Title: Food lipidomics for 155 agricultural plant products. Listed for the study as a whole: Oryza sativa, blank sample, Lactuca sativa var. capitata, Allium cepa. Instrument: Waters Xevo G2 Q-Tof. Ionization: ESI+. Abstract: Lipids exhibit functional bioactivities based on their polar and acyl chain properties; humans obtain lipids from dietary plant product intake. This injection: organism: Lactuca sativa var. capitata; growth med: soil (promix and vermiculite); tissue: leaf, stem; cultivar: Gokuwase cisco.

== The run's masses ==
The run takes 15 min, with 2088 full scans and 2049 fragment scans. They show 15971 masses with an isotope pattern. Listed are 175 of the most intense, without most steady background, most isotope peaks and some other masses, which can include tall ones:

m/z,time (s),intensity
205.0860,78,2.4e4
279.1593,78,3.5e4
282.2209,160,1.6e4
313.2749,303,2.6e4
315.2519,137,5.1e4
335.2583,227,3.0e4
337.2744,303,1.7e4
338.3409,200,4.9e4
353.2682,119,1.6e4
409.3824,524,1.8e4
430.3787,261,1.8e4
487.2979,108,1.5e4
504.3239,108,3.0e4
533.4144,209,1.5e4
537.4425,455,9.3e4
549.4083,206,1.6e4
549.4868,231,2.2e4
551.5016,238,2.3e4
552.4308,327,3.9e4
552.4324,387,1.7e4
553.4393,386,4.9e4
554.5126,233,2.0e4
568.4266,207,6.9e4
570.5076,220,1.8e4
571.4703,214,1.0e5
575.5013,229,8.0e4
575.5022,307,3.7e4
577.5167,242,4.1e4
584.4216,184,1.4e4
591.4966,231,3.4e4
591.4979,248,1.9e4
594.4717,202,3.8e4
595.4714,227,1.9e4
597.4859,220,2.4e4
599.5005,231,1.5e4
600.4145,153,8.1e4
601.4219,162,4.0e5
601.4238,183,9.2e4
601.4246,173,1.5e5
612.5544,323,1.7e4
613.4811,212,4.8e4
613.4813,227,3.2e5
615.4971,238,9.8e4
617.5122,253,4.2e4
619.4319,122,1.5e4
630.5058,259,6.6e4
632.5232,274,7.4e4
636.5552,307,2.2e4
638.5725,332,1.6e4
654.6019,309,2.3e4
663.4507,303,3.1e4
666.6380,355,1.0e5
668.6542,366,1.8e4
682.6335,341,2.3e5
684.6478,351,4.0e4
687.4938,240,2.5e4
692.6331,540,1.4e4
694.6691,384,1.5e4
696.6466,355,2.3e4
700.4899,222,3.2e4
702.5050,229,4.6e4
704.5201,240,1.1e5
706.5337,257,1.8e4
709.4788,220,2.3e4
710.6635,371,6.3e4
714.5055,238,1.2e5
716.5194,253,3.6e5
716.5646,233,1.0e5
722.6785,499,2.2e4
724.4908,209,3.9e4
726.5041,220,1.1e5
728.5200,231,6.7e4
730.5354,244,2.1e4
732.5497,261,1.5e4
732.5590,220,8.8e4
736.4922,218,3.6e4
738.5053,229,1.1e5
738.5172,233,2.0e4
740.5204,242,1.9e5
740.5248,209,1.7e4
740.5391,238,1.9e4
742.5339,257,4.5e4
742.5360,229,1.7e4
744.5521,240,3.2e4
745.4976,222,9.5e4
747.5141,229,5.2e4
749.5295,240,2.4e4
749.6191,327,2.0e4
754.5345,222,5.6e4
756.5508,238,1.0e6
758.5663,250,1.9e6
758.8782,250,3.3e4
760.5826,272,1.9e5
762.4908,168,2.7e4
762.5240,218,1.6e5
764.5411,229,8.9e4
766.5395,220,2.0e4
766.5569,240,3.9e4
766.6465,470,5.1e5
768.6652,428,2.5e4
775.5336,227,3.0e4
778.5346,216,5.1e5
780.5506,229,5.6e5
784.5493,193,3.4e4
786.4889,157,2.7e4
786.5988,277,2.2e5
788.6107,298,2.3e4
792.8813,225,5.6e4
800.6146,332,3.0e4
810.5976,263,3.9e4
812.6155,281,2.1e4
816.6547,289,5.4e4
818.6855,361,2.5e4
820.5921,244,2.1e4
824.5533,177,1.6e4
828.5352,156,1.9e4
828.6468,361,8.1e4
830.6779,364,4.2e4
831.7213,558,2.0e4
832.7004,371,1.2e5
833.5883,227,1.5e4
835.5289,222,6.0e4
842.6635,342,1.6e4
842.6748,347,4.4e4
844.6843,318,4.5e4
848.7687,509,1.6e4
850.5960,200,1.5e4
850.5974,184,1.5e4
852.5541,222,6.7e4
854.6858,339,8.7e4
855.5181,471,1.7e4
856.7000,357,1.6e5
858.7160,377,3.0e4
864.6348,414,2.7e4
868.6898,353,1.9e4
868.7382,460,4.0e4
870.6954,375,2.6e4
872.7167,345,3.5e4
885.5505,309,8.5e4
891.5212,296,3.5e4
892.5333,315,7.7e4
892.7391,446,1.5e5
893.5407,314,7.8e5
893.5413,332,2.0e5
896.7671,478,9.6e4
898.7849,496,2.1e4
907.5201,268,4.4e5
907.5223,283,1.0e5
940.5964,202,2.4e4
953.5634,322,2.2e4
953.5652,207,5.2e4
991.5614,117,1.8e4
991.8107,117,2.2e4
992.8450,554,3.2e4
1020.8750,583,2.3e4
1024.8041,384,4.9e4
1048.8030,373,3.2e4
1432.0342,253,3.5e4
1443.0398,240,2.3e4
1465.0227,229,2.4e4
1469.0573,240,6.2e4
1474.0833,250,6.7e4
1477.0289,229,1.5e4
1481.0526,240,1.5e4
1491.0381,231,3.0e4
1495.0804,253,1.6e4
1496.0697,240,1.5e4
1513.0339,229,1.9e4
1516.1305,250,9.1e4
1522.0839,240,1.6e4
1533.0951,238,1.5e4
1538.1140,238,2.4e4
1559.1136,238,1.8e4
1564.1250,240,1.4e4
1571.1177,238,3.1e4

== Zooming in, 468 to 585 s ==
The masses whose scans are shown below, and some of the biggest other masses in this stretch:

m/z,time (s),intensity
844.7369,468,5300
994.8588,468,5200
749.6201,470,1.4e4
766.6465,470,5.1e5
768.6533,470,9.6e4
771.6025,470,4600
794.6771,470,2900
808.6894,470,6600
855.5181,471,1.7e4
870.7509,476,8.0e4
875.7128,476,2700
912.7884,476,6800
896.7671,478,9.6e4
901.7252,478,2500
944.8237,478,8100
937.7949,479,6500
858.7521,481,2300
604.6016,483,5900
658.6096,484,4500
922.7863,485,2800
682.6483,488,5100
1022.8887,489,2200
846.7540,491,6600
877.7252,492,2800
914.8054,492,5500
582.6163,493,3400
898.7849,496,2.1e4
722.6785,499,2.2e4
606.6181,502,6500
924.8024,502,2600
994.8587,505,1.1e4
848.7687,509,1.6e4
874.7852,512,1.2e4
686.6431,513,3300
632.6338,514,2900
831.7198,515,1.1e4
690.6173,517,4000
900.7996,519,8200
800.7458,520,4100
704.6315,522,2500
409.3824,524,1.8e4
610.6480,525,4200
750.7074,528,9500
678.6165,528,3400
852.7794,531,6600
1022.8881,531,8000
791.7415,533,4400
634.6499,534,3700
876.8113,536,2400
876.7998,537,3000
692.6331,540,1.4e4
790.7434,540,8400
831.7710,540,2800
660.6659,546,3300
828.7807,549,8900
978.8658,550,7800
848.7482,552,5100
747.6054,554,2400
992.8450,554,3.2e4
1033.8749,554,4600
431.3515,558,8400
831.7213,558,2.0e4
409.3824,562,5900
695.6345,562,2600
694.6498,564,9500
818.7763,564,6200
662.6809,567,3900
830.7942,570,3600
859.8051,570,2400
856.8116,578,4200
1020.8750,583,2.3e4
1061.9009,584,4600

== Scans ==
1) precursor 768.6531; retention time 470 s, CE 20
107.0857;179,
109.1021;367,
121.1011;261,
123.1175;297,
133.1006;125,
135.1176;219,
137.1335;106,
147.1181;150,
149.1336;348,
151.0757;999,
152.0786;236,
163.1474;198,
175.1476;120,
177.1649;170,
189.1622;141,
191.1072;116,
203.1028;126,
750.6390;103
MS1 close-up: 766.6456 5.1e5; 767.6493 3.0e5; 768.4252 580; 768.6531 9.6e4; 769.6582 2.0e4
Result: Best ion formula, uncertain: C53H84NO2+. The selected precursor is its M+2 isotope peak.

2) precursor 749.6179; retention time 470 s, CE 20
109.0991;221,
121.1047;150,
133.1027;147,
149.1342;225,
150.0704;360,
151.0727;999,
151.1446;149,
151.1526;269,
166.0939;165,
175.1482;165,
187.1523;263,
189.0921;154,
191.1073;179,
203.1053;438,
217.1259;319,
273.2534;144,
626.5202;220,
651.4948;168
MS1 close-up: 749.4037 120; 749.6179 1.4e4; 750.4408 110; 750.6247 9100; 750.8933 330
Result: Best ion formula, uncertain: C53H81O2+. A better scan would help confirm this.

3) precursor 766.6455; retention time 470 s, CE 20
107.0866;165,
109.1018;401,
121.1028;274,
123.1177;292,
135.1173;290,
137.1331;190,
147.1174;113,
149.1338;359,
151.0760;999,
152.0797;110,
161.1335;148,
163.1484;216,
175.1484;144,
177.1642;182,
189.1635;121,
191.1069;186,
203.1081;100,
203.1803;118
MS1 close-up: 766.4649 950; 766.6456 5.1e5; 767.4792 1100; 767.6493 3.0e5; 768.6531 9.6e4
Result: Comes out with scan 2, and the two masses fit one molecule, C53H80O2, as [M+H]+ there and [M+NH4]+ here. So this ion is probably C53H84NO2+.
Chance of each structure for C53H80O2 [M+NH4]+:
- Plastoquinone, CC(C)=CCCC(C)=CCCC(C)=CCCC(C)=CCCC(C)=CCCC(C)=CCCC(C)=CCCC(C)=CCCC(C)=CCC1=CC(=O)C(C)=C(C)C1=O, p=46%
- CC(C)=CCCC(C)=CCCC(C)=CCCC(C)=CCCC(C)=CCCC=C(C)CCC(C)=CCCC(C)=CCCC(C)=CCC1=CC(=O)C(C)=C(C)C1=O, p=4%
- something else, p=50%
Peaks:
- m/z 203.1803 C15H23+
- m/z 191.1069 C12H15O2+
- m/z 189.1635 C14H21+
- m/z 177.1642 C13H21+
- m/z 175.1484 C13H19+
- m/z 163.1484 C12H19+
- m/z 161.1335 C12H17+
- m/z 151.0760 C9H11O2+
- m/z 147.1174 C11H15+
- m/z 137.1331 C10H17+
- m/z 135.1173 C10H15+
- m/z 123.1177 C9H15+
- m/z 109.1018 C8H13+
- m/z 107.0866 C8H11+

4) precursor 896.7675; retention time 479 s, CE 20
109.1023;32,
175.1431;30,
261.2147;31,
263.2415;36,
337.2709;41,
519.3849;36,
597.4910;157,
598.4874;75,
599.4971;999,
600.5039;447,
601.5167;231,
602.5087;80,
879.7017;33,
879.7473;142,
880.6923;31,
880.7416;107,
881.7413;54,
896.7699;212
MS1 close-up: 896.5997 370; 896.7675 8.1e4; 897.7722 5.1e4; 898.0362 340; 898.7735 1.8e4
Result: The ion is C57H102NO6+. A better scan would help confirm this.

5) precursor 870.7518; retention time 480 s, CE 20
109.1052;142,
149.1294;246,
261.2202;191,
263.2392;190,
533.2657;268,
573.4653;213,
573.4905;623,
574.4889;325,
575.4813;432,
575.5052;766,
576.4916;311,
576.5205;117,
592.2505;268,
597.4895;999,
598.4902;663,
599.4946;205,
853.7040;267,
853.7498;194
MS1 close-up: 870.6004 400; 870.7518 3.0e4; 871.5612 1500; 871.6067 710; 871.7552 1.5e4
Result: The ion is C55H100NO6+. A better scan would help confirm this.

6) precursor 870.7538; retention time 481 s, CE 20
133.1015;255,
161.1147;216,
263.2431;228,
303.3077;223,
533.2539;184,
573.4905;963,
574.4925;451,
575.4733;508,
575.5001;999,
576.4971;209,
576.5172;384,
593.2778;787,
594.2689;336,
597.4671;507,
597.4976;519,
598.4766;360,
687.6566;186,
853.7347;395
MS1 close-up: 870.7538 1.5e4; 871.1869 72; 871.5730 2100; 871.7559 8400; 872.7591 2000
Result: The ion is C55H100NO6+.

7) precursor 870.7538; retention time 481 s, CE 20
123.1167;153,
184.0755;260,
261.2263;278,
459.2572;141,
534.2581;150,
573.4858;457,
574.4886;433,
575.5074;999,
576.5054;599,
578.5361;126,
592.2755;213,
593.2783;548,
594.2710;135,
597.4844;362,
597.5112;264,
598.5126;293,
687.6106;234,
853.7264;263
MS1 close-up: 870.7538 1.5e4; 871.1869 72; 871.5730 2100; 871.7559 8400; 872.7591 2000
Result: The ion is C55H100NO6+.

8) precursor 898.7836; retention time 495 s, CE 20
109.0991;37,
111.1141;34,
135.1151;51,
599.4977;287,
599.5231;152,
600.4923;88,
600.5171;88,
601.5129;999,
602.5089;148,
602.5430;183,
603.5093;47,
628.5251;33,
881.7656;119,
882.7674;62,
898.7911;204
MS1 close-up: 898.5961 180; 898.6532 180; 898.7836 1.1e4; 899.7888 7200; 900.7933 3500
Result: The ion is C57H104NO6+. A better scan would help confirm this.

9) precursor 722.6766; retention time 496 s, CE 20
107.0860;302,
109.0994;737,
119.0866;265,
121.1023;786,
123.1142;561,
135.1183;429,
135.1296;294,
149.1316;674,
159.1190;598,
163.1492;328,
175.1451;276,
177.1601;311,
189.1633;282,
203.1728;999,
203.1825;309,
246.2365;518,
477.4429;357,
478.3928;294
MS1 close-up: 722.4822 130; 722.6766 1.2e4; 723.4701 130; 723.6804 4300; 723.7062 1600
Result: Best ion formula, uncertain: C49H88NO2+. Some main peaks are unassigned, so the spectrum may be mixed.

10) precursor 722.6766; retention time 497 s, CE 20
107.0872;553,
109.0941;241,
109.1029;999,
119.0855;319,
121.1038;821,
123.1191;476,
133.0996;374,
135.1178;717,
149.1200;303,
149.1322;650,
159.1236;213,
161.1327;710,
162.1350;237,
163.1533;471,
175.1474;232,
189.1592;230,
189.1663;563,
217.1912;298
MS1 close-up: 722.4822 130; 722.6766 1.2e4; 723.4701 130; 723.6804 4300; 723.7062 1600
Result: Best ion formula, uncertain: C49H88NO2+. Some main peaks are unassigned, so the spectrum may be mixed.

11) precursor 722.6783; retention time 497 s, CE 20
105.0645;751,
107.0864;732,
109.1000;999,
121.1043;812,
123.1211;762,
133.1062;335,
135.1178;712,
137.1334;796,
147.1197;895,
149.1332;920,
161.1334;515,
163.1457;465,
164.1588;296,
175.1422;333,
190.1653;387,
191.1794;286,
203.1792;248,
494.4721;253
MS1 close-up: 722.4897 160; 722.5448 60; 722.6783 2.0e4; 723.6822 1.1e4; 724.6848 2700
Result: Best ion formula, uncertain: C49H88NO2+. Some main peaks are unassigned, so the spectrum may be mixed.

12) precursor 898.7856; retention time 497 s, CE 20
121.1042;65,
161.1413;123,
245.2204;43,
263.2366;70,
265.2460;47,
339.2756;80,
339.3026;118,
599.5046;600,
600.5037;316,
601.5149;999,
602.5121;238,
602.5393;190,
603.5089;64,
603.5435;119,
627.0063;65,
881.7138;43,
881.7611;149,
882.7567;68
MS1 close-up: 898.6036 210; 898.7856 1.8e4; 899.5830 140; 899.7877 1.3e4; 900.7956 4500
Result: The ion is C57H104NO6+.
Peaks:
- m/z 882.7567 C56H100NO6+ (loss of CH4)
- m/z 881.7611 C57H101O6+ (loss of NH3)
- m/z 602.5393 C35H72NO6+
- m/z 602.5121 C38H68NO4+
- m/z 599.5046 C39H67O4+
- m/z 339.3026 C25H39+
- m/z 263.2366 C18H31O+

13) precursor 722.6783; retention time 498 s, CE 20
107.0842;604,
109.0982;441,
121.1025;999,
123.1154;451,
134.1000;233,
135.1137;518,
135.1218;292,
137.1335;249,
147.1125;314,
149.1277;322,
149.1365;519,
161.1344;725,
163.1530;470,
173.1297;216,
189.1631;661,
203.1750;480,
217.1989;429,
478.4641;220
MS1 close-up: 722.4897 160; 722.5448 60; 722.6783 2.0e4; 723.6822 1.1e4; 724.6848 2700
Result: Best ion formula, uncertain: C49H88NO2+. Some main peaks are unassigned, so the spectrum may be mixed.

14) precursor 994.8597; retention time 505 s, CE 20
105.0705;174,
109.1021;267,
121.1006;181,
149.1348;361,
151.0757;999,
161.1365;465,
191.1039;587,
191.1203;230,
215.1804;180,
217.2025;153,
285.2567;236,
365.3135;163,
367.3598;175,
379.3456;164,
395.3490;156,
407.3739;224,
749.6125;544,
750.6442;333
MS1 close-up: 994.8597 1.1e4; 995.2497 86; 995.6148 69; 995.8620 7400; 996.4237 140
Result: By mass alone: 109.1021 C8H13+, 105.0705 C8H9+. No formula scored well. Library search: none.

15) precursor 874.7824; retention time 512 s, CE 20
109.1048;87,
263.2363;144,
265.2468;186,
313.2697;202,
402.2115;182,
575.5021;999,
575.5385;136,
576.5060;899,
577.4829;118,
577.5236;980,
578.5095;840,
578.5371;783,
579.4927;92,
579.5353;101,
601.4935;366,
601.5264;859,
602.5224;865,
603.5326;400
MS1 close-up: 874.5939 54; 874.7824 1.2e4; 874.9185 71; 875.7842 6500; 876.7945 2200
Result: The ion is C55H104NO6+. A better scan would help confirm this.

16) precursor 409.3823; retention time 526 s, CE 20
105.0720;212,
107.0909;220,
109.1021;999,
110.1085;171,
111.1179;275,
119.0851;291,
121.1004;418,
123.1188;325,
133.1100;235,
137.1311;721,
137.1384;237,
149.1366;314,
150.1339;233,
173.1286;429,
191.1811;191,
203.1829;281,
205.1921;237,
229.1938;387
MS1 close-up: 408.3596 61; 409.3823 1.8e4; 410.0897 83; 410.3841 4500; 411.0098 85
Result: Best ion formula, uncertain: C30H49+.

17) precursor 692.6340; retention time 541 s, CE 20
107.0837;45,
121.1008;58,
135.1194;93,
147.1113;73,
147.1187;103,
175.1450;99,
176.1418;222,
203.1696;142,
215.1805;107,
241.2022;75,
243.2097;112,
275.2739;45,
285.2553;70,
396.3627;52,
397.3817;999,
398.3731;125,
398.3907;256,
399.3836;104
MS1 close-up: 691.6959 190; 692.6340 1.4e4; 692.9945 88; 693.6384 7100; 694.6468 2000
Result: Likely SE 29:1/18:3, CCC=CCC=CCC=CCCCCCCCC(=O)OC1CCC2(C)C(=CCC3C2CCC2(C)C(C(C)CCC(CC)C(C)C)CCC32)C1 or a close isomer (C47H78O2, [M+NH4]+).
Chance of each structure for C47H78O2 [M+NH4]+:
- SE 29:1/18:3, CCC=CCC=CCC=CCCCCCCCC(=O)OC1CCC2(C)C(=CCC3C2CCC2(C)C(C(C)CCC(CC)C(C)C)CCC32)C1, p=19%
- CCCCCC=CCC=CCC=CCCCCC(=O)OC1CCC2(C)C(=CCC3C2CCC2(C)C(C(C)CCC(CC)C(C)C)CCC32)C1, p=15%
- CCC=CCC=CCC=CCCCCCCCCC(=O)OC1CCC2(C)C(=CCC3C2CCC2(C)C(C(C)CCC(C)C(C)C)CCC32)C1, p=12%
- something else, p=54%
Peaks:
- m/z 398.3907 C29H50+•
- m/z 397.3817 C29H49+
- m/z 396.3627 C28H46N+
- m/z 275.2739 C20H35+
- m/z 243.2097 C18H27+
- m/z 215.1805 C16H23+

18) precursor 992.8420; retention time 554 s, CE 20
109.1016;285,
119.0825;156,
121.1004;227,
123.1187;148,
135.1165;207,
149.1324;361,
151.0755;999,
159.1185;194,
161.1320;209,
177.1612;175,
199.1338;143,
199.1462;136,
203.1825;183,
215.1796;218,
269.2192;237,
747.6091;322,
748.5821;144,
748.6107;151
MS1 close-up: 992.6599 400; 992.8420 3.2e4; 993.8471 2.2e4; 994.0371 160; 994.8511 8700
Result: By mass alone: 161.1320 C12H17+, 149.1324 C11H17+, 135.1165 C10H15+, 109.1016 C8H13+. No formula scored well. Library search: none.

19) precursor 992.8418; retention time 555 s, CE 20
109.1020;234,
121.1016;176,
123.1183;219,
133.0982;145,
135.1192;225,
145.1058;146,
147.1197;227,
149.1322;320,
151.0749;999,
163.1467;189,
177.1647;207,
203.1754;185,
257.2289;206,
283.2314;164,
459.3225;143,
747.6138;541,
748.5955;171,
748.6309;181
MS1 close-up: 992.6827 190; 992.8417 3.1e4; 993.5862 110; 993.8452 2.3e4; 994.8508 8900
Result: By mass alone: 149.1322 C11H17+, 109.1020 C8H13+. No formula scored well. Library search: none.

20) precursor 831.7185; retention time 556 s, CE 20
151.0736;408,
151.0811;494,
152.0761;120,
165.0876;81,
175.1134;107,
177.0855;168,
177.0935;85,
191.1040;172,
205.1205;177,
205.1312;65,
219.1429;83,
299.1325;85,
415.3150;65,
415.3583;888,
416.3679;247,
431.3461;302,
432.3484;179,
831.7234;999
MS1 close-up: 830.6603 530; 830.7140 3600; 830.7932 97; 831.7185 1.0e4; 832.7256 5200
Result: Best ion formula, uncertain: C56H95O4+. A better scan would help confirm this.

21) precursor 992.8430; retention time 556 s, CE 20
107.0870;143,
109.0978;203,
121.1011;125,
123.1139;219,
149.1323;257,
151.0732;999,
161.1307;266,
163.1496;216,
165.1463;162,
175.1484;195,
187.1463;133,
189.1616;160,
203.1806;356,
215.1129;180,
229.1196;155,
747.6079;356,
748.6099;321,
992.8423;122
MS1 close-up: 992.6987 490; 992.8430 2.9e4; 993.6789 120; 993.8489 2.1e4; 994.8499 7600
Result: By mass alone: 149.1323 C11H17+. No formula scored well. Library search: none.

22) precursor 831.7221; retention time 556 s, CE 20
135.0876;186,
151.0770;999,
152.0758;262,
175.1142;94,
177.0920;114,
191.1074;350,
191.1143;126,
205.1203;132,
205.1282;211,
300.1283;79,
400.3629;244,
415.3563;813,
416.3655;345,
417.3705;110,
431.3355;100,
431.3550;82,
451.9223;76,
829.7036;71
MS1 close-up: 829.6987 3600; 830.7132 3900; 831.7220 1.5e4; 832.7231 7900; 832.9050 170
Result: Best ion formula, uncertain: C56H95O4+. A better scan would help confirm this.

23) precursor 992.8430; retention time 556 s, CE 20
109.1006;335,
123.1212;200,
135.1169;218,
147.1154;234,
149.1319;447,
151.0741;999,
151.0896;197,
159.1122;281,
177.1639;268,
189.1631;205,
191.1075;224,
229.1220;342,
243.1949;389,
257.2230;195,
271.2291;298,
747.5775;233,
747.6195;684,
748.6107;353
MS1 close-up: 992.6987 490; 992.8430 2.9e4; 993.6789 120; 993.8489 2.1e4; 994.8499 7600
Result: By mass alone: 149.1319 C11H17+, 135.1169 C10H15+, 109.1006 C8H13+. No formula scored well. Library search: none.

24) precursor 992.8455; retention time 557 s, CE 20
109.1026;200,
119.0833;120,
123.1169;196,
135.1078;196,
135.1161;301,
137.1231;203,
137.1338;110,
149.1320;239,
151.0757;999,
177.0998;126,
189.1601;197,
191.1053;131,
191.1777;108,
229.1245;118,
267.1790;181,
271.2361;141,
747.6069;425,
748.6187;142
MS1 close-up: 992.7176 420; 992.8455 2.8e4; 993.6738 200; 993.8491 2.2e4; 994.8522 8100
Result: By mass alone: 149.1320 C11H17+, 123.1169 C9H15+. No formula scored well. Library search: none.

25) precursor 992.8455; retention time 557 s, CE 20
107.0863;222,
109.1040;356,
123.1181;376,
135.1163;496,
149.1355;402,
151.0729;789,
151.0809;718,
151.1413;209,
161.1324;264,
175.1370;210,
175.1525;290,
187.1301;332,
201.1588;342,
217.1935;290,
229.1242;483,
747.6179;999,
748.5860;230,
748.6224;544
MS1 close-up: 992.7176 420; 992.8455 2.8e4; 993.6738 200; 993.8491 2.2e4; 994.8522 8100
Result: By mass alone: 161.1324 C12H17+, 135.1163 C10H15+, 107.0863 C8H11+. No formula scored well. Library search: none.

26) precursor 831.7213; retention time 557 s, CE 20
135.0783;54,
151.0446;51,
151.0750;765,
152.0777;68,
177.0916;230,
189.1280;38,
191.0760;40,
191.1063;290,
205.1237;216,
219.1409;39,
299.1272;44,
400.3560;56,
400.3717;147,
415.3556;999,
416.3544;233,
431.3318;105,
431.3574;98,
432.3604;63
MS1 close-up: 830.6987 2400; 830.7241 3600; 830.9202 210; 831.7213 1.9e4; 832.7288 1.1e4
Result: Best ion formula, uncertain: C56H95O4+.
Peaks:
- m/z 431.3318 C31H43O+
- m/z 415.3556 C28H47O2+
- m/z 400.3717 C28H48O+•
- m/z 299.1272 C18H19O4+
- m/z 205.1237 C13H17O2+
- m/z 191.1063 C12H15O2+
- m/z 177.0916 C11H13O2+
- m/z 151.0750 C9H11O2+

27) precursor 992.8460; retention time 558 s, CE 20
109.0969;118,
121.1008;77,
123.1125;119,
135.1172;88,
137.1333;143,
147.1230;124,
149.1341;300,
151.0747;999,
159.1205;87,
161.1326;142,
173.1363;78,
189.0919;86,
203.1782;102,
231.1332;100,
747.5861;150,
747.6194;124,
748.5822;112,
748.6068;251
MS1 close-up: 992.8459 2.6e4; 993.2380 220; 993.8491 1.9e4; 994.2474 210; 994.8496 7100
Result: By mass alone: 161.1326 C12H17+, 147.1230 C5H15N4O+, 137.1333 C10H17+, 135.1172 C10H15+. No formula scored well. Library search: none.

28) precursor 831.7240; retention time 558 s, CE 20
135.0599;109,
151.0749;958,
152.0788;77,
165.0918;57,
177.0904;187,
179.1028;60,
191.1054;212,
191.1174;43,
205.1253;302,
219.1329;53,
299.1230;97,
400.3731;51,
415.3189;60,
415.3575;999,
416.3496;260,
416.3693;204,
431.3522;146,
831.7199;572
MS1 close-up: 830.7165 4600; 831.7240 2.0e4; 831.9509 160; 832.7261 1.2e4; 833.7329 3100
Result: Best ion formula, uncertain: C56H95O4+. A better scan would help confirm this.
Peaks:
- m/z 831.7199 C56H95O4+ precursor
- m/z 431.3522 C28H47O3+
- m/z 415.3575 C28H47O2+
- m/z 415.3189 C27H43O3+
- m/z 191.1054 C12H15O2+
- m/z 177.0904 C11H13O2+
- m/z 165.0918 C10H13O2+
- m/z 151.0749 C9H11O2+

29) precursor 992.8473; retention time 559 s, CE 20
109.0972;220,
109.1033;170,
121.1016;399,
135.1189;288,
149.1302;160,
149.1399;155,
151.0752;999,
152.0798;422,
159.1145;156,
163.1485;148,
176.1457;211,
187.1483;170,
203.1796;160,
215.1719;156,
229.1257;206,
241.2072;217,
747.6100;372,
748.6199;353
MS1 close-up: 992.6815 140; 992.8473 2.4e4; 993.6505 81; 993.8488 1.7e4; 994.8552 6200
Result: By mass alone: 163.1485 C12H19+, 149.1399 C5H17N4O+. No formula scored well. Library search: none.

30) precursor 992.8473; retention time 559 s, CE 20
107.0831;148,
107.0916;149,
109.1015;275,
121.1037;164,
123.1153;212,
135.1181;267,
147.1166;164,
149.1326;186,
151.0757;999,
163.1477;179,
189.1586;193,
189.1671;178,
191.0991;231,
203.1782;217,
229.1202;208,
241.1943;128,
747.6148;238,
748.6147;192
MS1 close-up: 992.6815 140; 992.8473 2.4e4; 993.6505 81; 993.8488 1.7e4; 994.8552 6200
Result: Best ion formula, uncertain: C60H114NO9+.
Peaks:
- m/z 747.6148 C46H83O7+
- m/z 241.1943 C18H25+
- m/z 203.1782 C15H23+
- m/z 163.1477 C12H19+
- m/z 151.0757 C9H11O2+
- m/z 149.1326 C11H17+
- m/z 147.1166 C11H15+
- m/z 109.1015 C8H13+

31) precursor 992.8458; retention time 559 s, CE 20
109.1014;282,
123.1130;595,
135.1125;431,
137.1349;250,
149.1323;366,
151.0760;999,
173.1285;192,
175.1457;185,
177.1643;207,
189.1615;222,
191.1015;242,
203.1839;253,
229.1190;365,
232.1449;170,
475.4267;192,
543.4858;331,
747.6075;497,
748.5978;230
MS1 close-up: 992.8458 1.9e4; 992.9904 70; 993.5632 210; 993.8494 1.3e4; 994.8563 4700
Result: Best ion formula, uncertain: C60H114NO9+.

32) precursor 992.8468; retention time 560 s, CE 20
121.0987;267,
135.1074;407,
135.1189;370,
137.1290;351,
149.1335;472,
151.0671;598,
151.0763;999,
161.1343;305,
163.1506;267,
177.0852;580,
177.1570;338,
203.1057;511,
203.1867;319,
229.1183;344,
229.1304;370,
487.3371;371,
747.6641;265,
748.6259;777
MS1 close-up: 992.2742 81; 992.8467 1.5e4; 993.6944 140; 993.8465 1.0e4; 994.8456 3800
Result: By mass alone: 151.0763 C9H11O2+, 149.1335 C11H17+. No formula scored well. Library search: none.

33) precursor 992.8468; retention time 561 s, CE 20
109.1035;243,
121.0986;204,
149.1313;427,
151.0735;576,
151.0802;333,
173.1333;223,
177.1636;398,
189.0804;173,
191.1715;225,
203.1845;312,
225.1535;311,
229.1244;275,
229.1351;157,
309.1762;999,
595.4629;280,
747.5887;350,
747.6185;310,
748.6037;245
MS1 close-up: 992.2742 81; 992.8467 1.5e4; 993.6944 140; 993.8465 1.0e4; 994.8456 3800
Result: By mass alone: 173.1333 C13H17+. No formula scored well. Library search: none.

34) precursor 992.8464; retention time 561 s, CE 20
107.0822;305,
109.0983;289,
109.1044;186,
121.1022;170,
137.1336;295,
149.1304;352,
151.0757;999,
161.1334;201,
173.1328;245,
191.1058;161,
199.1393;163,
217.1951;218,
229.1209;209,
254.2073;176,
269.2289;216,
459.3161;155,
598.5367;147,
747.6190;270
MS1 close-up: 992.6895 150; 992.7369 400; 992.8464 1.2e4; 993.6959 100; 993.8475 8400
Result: By mass alone: 173.1328 C13H17+, 161.1334 C12H17+, 137.1336 C10H17+. No formula scored well. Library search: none.

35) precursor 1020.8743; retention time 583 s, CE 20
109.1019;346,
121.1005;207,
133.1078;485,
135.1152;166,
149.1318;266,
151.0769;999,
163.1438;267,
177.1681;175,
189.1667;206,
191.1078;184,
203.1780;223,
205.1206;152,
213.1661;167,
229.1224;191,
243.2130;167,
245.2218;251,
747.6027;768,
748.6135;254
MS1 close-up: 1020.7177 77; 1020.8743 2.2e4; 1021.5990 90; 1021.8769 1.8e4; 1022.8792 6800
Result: By mass alone: 163.1438 C7H19N2O2+, 149.1318 C11H17+, 109.1019 C8H13+. No formula scored well. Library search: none.

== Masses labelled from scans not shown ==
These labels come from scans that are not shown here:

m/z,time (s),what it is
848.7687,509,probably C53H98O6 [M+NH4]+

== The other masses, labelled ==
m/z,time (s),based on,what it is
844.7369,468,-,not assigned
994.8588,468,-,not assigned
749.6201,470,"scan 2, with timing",probably [M+H]+ of the molecule that gives 766.6465 (C53H80O2)
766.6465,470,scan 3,probably C53H80O2 [M+NH4]+
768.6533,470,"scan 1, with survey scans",probably an isotope peak of 766.6465
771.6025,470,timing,probably [M+Na]+ of the molecule that gives 766.6465 (C53H80O2)
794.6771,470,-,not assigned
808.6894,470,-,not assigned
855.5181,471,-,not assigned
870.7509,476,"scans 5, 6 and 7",probably C55H100NO6+
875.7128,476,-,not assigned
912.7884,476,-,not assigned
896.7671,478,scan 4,probably C57H102NO6+
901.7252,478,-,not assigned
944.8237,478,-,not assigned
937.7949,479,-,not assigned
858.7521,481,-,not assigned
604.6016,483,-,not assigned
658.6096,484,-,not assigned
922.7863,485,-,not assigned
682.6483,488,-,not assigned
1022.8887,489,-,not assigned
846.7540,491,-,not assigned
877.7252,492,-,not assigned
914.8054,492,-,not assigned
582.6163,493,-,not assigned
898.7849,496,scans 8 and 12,probably C57H104NO6+
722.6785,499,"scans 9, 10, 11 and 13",tentatively C49H88NO2+ (the spectrum may be mixed)
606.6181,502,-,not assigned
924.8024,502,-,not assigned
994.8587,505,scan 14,not assigned
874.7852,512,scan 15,probably C55H104NO6+
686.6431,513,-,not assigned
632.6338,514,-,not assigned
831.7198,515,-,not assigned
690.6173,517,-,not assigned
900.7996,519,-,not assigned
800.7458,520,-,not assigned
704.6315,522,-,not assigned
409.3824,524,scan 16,tentatively C30H49+
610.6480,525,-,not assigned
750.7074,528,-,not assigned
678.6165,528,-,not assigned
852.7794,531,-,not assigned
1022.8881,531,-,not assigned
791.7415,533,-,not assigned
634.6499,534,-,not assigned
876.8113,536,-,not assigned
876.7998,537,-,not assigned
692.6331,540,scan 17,"likely SE 29:1/18:3 or an isomer, C47H78O2 [M+NH4]+"
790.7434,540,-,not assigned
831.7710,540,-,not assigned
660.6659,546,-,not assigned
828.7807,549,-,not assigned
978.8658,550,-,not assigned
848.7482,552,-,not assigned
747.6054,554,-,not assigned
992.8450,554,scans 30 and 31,tentatively C60H114NO9+
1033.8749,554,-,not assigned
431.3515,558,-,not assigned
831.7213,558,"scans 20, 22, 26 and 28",tentatively C56H95O4+
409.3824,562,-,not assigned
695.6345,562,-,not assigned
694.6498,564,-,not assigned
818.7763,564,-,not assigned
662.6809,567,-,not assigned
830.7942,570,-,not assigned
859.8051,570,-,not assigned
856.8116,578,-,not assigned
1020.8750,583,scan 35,not assigned
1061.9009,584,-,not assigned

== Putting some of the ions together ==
- At 470 s, 3 masses probably come from one molecule, C53H80O2: 766.6465 [M+NH4]+, 749.6201 [M+H]+ and 771.6025 [M+Na]+.